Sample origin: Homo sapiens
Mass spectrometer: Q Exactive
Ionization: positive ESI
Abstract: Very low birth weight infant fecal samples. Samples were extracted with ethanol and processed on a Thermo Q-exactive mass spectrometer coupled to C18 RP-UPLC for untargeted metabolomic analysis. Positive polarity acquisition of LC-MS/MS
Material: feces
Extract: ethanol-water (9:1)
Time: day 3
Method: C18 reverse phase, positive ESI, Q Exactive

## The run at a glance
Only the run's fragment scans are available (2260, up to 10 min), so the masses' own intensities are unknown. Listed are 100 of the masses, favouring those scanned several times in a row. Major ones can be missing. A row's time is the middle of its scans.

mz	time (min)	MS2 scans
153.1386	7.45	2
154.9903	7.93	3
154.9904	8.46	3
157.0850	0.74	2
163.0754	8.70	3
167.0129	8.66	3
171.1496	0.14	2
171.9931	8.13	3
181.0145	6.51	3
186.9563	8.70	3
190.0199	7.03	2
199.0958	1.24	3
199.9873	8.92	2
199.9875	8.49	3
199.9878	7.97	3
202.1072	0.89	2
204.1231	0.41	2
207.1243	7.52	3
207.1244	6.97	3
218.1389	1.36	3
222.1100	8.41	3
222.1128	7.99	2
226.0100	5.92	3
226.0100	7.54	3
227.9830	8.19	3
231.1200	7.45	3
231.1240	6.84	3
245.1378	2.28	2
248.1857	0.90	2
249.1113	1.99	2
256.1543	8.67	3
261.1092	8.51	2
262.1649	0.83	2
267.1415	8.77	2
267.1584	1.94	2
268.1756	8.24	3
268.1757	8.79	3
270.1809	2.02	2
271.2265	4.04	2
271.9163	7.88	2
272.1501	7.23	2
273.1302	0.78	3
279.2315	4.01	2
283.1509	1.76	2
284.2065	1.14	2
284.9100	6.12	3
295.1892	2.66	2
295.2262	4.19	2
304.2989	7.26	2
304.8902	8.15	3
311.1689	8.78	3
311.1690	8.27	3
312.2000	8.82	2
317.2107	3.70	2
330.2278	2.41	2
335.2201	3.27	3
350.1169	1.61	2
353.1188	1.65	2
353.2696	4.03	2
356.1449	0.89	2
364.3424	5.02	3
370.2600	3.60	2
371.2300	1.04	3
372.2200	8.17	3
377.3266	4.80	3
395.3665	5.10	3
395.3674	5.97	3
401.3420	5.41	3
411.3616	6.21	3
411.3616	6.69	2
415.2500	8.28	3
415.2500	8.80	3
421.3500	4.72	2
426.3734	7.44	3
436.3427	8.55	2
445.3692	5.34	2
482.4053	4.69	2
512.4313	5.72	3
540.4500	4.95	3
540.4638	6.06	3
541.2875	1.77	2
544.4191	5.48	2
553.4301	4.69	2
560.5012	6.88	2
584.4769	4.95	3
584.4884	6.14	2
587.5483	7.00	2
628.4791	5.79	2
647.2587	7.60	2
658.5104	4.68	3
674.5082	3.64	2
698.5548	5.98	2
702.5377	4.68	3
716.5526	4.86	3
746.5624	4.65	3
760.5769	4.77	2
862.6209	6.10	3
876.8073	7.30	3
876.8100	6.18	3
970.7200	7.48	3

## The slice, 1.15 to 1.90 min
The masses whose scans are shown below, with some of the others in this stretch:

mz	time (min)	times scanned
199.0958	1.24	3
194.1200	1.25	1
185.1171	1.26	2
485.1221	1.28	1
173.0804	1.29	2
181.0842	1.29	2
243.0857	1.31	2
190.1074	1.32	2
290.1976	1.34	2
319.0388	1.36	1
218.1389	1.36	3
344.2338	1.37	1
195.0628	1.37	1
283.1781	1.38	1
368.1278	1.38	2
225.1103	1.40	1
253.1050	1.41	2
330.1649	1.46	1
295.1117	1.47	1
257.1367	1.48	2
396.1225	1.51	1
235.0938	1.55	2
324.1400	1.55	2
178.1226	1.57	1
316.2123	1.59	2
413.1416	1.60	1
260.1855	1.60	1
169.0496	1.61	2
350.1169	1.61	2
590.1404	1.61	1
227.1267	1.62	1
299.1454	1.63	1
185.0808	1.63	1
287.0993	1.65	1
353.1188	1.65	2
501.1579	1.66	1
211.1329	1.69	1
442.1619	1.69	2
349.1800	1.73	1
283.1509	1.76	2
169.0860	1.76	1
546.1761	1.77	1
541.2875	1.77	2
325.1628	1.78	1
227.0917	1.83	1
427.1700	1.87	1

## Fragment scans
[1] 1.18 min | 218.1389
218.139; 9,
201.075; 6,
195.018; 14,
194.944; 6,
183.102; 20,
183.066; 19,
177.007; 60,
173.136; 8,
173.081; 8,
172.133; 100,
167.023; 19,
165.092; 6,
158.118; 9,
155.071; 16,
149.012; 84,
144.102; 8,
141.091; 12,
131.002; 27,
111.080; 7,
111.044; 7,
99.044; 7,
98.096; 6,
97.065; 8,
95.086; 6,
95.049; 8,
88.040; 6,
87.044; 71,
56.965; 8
Ion formula probably C10H20NO4+.

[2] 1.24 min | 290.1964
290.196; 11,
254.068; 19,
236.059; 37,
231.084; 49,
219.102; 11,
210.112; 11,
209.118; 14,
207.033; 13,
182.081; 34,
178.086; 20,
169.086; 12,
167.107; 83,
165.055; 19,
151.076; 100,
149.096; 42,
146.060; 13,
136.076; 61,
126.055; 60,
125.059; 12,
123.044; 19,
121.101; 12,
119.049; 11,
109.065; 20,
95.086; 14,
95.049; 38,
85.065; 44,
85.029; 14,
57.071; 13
Ion formula probably C14H28NO5+. This scan alone may not settle the call. Estimated probability 0.75.
Annotated peaks: 290.196 precursor | 210.112 C11H16NO3+ | 209.118 C12H17O3+ | 151.076 C9H11O2+ | 149.096 C10H13O+ | 125.059 C7H9O2+ | 123.044 C7H7O2+ | 121.101 C9H13+ | 119.049 C8H7O+ | 109.065 C7H9O+ | 95.086 C7H11+ (loss of C7H17NO5) | 95.049 C6H7O+ | 85.065 C5H9O+ | 85.029 C4H5O2+ | 57.071 C4H9+

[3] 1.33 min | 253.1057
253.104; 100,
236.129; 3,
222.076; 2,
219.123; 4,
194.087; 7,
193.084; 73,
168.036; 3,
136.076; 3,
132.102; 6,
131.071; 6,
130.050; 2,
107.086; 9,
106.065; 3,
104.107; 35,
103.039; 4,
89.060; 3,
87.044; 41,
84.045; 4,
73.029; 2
Ion formula probably C11H18NaO5+. Estimated probability 0.51.
Annotated peaks: 253.104 precursor | 193.084 C9H14NaO3+ (loss of C2H4O2) | 131.071 C6H11O3+ (loss of C5H7NaO2) | 107.086 C8H11+ (loss of C3H7NaO5) | 103.039 C4H7O3+ (loss of C7H11NaO2) | 89.060 C4H9O2+ (loss of C7H9NaO3) | 87.044 C4H7O2+ (loss of C7H11NaO3)

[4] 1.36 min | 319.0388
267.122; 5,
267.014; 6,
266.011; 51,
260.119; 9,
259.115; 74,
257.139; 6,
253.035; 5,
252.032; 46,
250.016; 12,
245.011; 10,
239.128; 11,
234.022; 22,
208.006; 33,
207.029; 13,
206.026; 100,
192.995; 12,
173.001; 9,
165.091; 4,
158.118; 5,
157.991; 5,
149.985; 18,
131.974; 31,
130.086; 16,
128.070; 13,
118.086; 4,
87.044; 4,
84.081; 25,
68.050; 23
By mass alone: 84.081 C5H10N+, 68.050 C4H6N+.

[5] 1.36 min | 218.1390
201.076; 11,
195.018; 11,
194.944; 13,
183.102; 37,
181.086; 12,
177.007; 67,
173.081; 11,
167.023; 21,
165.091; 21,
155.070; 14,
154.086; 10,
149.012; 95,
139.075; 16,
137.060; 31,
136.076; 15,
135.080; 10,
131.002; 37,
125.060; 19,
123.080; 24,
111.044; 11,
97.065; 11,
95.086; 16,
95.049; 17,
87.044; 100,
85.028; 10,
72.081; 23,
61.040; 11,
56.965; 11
Ion formula probably C10H20NO4+. Estimated probability 0.81.
Annotated peaks: 183.102 C10H15O3+ (loss of H2O + NH3) | 173.081 C8H13O4+ (loss of C2H7N) | 165.091 C10H13O2+ (loss of 2 H2O + NH3) | 155.070 C8H11O3+ | 154.086 C8H12NO2+ | 139.075 C8H11O2+ | 137.060 C8H9O2+ | 135.080 C9H11O+ | 125.060 C7H9O2+ | 123.080 C8H11O+ | 111.044 C6H7O2+ | 97.065 C6H9O+ (loss of C4H11NO3) | 95.086 C7H11+ (loss of C3H9NO4) | 95.049 C6H7O+ | 87.044 C4H7O2+ (loss of C6H13NO2) | 85.028 C4H5O2+ (loss of C6H15NO2)

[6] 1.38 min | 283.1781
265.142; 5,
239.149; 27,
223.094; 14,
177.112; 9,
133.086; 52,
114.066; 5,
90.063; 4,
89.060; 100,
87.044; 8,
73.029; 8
Likely formula C12H26O7 ([M+H]+, ion C12H27O7+). Estimated probability 0.76.
Annotated peaks: 239.149 C10H23O6+ (loss of C2H4O) | 177.112 C8H17O4+ (loss of C4H10O3) | 133.086 C6H13O3+ (loss of C6H14O4) | 89.060 C4H9O2+ (loss of C8H18O5) | 87.044 C4H7O2+ | 73.029 C3H5O2+
Structure candidates for C12H26O7 [M+H]+, most likely first: Hexaethylene glycol, OCCOCCOCCOCCOCCOCCO: 0.19 | other: 0.81

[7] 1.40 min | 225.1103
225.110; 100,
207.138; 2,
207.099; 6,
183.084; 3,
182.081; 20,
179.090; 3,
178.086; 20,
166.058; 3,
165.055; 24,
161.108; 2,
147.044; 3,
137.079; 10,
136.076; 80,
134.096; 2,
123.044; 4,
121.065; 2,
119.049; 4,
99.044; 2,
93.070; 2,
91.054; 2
Ion formula probably C10H18NaO4+. This scan alone may not settle the call. Much of the strong signal is not assigned to this ion.

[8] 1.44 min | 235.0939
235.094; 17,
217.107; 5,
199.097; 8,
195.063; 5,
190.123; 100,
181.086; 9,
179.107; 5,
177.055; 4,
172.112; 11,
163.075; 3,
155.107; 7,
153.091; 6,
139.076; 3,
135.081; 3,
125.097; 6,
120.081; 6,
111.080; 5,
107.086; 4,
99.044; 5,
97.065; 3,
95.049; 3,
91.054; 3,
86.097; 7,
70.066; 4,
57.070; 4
Ion formula probably C11H16NaO4+. This scan alone may not settle the call. Much of the strong signal is not assigned to this ion.

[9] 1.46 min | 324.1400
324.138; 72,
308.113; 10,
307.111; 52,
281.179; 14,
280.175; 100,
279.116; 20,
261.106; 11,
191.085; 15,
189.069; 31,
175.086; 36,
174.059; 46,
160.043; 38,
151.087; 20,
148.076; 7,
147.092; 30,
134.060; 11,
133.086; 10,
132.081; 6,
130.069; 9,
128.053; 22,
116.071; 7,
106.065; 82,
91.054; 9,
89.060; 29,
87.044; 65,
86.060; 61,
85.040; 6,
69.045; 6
Ion formula probably C15H22N3O3S+. This scan alone may not settle the call. Estimated probability 0.54.
Annotated peaks: 324.138 precursor | 307.111 C15H19N2O3S+ (loss of NH3) | 279.116 C14H19N2O2S+ (loss of CH3NO) | 261.106 C14H17N2OS+ (loss of CH5NO2) | 191.085 C7H15N2O2S+ (loss of C8H7NO) | 189.069 C7H13N2O2S+ (loss of C8H9NO) | 175.086 C10H11N2O+ (loss of C5H11NO2S) | 174.059 C7H12NO2S+ (loss of C8H10N2O) | 160.043 C6H10NO2S+ (loss of C9H12N2O) | 151.087 C8H11N2O+ (loss of C7H11NO2S) | 148.076 C9H10NO+ (loss of C6H12N2O2S) | 147.092 C9H11N2+ (loss of C6H11NO3S) | 134.060 C8H8NO+ (loss of C7H14N2O2S) | 132.081 C9H10N+ (loss of C6H12N2O3S) | 130.069 C6H12NS+ (loss of C9H10N2O3) | 128.053 C6H10NS+ (loss of C9H12N2O3) | 116.071 C5H10NO2+ | 106.065 C7H8N+ | 91.054 C7H7+ | 87.044 C4H7O2+ | 86.060 C4H8NO+ | 85.040 C3H5N2O+ | 69.045 C3H5N2+
Structure candidates for C15H21N3O3S [M+H]+, most likely first: CC1(C)SC(CNC(=O)C(N)c2ccccc2)NC1C(=O)O: 0.31 | other: 0.69

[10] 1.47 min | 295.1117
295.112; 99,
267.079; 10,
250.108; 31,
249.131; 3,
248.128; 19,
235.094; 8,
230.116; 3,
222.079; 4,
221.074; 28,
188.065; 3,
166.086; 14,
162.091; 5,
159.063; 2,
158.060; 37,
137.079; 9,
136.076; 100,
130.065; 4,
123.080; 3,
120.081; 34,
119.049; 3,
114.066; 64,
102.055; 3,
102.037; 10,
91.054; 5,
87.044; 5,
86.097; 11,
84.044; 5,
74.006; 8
By mass alone: 120.081 C8H10N+, 91.054 C7H7+, 86.097 C5H12N+, 84.044 C4H6NO+.

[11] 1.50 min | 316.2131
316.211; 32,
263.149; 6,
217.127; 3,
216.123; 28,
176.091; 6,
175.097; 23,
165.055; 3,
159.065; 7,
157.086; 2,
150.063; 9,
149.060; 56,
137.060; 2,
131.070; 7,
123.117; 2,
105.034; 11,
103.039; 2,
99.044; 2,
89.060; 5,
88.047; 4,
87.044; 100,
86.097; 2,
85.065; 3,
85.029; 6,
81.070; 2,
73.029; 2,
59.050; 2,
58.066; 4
Likely formula C16H29NO5 ([M+H]+, ion C16H30NO5+). This scan alone may not settle the call. Estimated probability 0.89.
Annotated peaks: 316.211 precursor | 216.123 C10H18NO4+ (loss of C6H12O) | 175.097 C8H15O4+ (loss of C8H15NO) | 159.065 C7H11O4+ (loss of C9H19NO) | 149.060 C9H9O2+ | 131.070 C6H11O3+ (loss of C10H19NO2) | 105.034 C7H5O+ | 89.060 C4H9O2+ | 87.044 C4H7O2+ | 85.029 C4H5O2+
Structure candidates for C16H29NO5 [M+H]+, most likely first: COC(=O)CCC(=O)OCCN1C(C)(C)CC(O)CC1(C)C: 0.40 | C=C(CC(=O)OC)OOCCN1C(C)(C)CC(O)CC1(C)C: 0.05 | COC(=O)CCC(=O)OCCN1C(C)(C)CCC(O)C1(C)C: 0.03 | other: 0.52

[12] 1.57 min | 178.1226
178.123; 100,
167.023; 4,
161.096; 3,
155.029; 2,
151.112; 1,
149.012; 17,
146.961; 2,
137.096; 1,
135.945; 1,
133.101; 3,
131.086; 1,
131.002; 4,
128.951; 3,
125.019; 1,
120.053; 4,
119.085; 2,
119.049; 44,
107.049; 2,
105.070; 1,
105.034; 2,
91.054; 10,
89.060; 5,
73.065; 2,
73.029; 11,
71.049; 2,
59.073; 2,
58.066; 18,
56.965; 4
Tentatively trimethyl(phenacyl)azanium, C[N+](C)(C)CC(=O)c1ccccc1 or a related isomer (C11H16NO, [M]+). Estimated probability 0.51.
Annotated peaks: 178.123 precursor | 161.096 C11H13O+ (loss of NH3) | 133.101 C10H13+ (loss of CH3NO) | 119.049 C8H7O+ (loss of C3H9N) | 105.034 C7H5O+ (loss of C4H11N) | 91.054 C7H7+ (loss of C4H9NO) | 73.065 C4H9O+ (loss of C7H7N) | 71.049 C4H7O+ (loss of C7H9N) | 58.066 C3H8N+ (loss of C8H8O)
Structure candidates for C11H16NO [M]+, most likely first: trimethyl(phenacyl)azanium, C[N+](C)(C)CC(=O)c1ccccc1: 0.49 | other: 0.51

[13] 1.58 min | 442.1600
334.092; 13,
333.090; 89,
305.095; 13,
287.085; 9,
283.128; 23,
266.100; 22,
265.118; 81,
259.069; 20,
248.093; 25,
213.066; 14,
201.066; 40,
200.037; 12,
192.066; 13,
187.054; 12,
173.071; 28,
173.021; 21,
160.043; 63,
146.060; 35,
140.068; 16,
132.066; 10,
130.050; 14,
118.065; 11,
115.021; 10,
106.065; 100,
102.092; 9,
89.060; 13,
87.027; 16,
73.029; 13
Candidate ion formulas, none certain: C20H23F3N3O5+, score 0.16. By mass alone: 132.066 C5H10NO3+, 130.050 C5H8NO3+, 118.065 C8H8N+, 106.065 C7H8N+, 89.060 C4H9O2+, 73.029 C3H5O2+.

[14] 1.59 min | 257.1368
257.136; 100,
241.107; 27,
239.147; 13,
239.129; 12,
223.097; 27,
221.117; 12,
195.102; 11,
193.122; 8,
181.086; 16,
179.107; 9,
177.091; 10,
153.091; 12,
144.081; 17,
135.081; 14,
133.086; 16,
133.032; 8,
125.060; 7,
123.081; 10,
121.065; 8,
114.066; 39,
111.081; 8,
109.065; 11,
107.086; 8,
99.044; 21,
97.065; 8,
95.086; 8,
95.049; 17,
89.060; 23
Mass differences fit 2 H2O to 221.117. By mass alone: 144.081 C10H10N+, 107.086 C8H11+, 95.086 C7H11+, 89.060 C4H9O2+.

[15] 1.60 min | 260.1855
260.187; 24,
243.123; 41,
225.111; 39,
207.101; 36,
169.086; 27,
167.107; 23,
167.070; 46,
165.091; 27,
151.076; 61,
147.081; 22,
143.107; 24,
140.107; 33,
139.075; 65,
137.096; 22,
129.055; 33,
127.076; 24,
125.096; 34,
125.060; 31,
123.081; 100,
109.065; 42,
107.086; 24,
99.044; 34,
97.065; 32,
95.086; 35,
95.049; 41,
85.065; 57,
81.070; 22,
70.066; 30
Ion formula probably C13H26NO4+. Estimated probability 0.59.
Annotated peaks: 260.187 precursor | 167.107 C10H15O2+ | 165.091 C10H13O2+ | 147.081 C10H11O+ | 143.107 C8H15O2+ (loss of C5H11NO2) | 139.075 C8H11O2+ | 137.096 C9H13O+ | 129.055 C6H9O3+ (loss of C7H17NO) | 127.076 C7H11O2+ (loss of C6H15NO2) | 125.096 C8H13O+ (loss of C5H13NO3) | 125.060 C7H9O2+ | 123.081 C8H11O+ | 109.065 C7H9O+ | 107.086 C8H11+ | 99.044 C5H7O2+ (loss of C8H19NO2) | 97.065 C6H9O+ (loss of C7H17NO3) | 95.086 C7H11+ (loss of C6H15NO4) | 95.049 C6H7O+ | 85.065 C5H9O+ (loss of C8H17NO3) | 81.070 C6H9+ (loss of C7H17NO4)

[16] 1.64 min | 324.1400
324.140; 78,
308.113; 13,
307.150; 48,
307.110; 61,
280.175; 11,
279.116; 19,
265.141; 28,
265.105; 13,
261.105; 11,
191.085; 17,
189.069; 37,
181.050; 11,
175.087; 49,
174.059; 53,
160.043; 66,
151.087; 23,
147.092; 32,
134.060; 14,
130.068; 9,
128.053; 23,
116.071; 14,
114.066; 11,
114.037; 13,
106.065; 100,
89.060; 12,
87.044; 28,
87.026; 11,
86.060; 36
[M+H]+ of C15H21N3O3S; best candidate, uncertain: CC1(C)SC(CNC(=O)C(N)c2ccccc2)NC1C(=O)O. Estimated probability 0.68. Class: Carboxylic acids and derivatives.
Annotated peaks: 324.140 precursor | 307.110 C15H19N2O3S+ (loss of NH3) | 279.116 C14H19N2O2S+ (loss of CH3NO) | 265.141 C13H19N3O3+• | 261.105 C14H17N2OS+ (loss of CH5NO2) | 191.085 C7H15N2O2S+ (loss of C8H7NO) | 189.069 C7H13N2O2S+ (loss of C8H9NO) | 175.087 C10H11N2O+ (loss of C5H11NO2S) | 174.059 C7H12NO2S+ (loss of C8H10N2O) | 160.043 C6H10NO2S+ (loss of C9H12N2O) | 151.087 C8H11N2O+ (loss of C7H11NO2S) | 147.092 C9H11N2+ (loss of C6H11NO3S) | 134.060 C8H8NO+ (loss of C7H14N2O2S) | 130.068 C6H12NS+ (loss of C9H10N2O3) | 128.053 C6H10NS+ (loss of C9H12N2O3) | 116.071 C5H10NO2+ | 114.066 C4H8N3O+ | 114.037 C5H8NS+ | 106.065 C7H8N+ | 87.044 C4H7O2+ | 87.026 C4H7S+ | 86.060 C4H8NO+
Structure candidates for C15H21N3O3S [M+H]+, most likely first: CC1(C)SC(CNC(=O)C(N)c2ccccc2)NC1C(=O)O: 0.68 | other: 0.32

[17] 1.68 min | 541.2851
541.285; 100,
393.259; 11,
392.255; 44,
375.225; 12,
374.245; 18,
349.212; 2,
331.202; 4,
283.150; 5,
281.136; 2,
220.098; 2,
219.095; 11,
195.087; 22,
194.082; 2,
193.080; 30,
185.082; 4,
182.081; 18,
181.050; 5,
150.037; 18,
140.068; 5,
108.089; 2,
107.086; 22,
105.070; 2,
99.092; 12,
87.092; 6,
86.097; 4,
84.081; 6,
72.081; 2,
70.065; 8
By mass alone: 107.086 C8H11+, 99.092 C5H11N2+, 87.092 C4H11N2+, 86.097 C5H12N+, 84.081 C5H10N+, 72.081 C4H10N+, 70.065 C4H8N+.

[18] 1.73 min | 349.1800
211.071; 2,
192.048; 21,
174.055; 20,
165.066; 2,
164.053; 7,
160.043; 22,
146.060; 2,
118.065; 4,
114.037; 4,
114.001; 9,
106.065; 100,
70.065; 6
Candidate ion formulas, none certain: C15H29N2O5S+, score 0.18. By mass alone: 106.065 C7H8N+, 70.065 C4H8N+.

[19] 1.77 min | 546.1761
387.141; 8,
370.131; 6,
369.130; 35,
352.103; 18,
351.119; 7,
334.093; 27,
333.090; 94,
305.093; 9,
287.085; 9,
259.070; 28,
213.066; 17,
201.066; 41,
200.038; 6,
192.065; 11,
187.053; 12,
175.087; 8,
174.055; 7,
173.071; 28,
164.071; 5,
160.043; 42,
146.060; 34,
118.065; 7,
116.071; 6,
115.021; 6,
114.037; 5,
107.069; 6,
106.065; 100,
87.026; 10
By mass alone: 118.065 C8H8N+, 116.071 C5H10NO2+, 106.065 C7H8N+.

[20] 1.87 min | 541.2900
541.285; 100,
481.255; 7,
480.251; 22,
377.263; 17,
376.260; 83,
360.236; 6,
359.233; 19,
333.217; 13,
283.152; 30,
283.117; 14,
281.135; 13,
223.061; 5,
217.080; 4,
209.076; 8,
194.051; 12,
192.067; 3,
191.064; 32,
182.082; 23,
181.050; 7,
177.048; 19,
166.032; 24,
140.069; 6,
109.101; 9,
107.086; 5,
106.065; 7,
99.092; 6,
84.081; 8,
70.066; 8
By mass alone: 109.101 C8H13+, 107.086 C8H11+, 106.065 C7H8N+, 99.092 C5H11N2+, 84.081 C5H10N+, 70.066 C4H8N+.

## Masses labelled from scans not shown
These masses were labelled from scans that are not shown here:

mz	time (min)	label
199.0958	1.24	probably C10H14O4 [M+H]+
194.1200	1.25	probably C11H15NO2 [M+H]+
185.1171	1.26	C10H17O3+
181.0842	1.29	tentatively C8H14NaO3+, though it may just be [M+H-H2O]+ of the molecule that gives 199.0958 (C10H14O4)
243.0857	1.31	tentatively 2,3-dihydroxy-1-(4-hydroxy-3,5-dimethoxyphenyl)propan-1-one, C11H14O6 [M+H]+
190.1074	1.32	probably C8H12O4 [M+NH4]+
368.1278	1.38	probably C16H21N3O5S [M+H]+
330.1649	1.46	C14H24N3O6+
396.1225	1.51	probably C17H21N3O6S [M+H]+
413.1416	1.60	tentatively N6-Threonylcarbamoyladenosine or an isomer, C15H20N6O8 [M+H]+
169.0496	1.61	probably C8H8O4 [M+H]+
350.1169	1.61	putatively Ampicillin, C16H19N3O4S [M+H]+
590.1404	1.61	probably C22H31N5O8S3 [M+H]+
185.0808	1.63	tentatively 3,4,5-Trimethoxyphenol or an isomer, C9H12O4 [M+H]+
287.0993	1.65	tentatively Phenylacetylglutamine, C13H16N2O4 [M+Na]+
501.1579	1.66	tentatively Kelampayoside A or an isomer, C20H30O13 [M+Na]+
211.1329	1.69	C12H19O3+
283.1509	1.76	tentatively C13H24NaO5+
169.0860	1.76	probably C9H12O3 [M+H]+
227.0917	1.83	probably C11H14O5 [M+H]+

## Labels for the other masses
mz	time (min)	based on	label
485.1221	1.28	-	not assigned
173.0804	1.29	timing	probably [M+H]+ of the molecule that gives 190.1074 (C8H12O4)
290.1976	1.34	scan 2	tentatively C14H28NO5+
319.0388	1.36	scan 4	not assigned
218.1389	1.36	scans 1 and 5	tentatively C10H20NO4+
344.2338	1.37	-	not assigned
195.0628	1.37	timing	probably [M+Na]+ of the molecule that gives 190.1074 (C8H12O4)
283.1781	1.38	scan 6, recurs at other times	probably C12H26O7 [M+H]+ (perhaps background, or a peak's tail)
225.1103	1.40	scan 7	tentatively C10H18NaO4+ (the spectrum may be mixed)
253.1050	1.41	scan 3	tentatively C11H18NaO5+
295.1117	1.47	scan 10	not assigned
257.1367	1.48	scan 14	not assigned
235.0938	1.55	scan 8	tentatively C11H16NaO4+ (the spectrum may be mixed)
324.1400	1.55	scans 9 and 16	tentatively CC1(C)SC(CNC(=O)C(N)c2ccccc2)NC1C(=O)O, C15H21N3O3S [M+H]+
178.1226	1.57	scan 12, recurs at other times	tentatively trimethyl(phenacyl)azanium or an isomer, C11H16NO [M]+ (perhaps background, or a peak's tail)
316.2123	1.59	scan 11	probably C16H29NO5 [M+H]+
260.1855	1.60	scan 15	tentatively C13H26NO4+
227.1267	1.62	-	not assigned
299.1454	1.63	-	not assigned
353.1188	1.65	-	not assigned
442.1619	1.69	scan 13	not assigned
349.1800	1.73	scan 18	not assigned
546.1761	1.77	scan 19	not assigned
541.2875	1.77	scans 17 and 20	not assigned
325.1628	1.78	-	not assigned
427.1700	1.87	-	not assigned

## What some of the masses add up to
- At 1.32 min, 3 masses probably come from one molecule, C8H12O4: 190.1074 [M+NH4]+, 173.0804 [M+H]+ and 195.0628 [M+Na]+.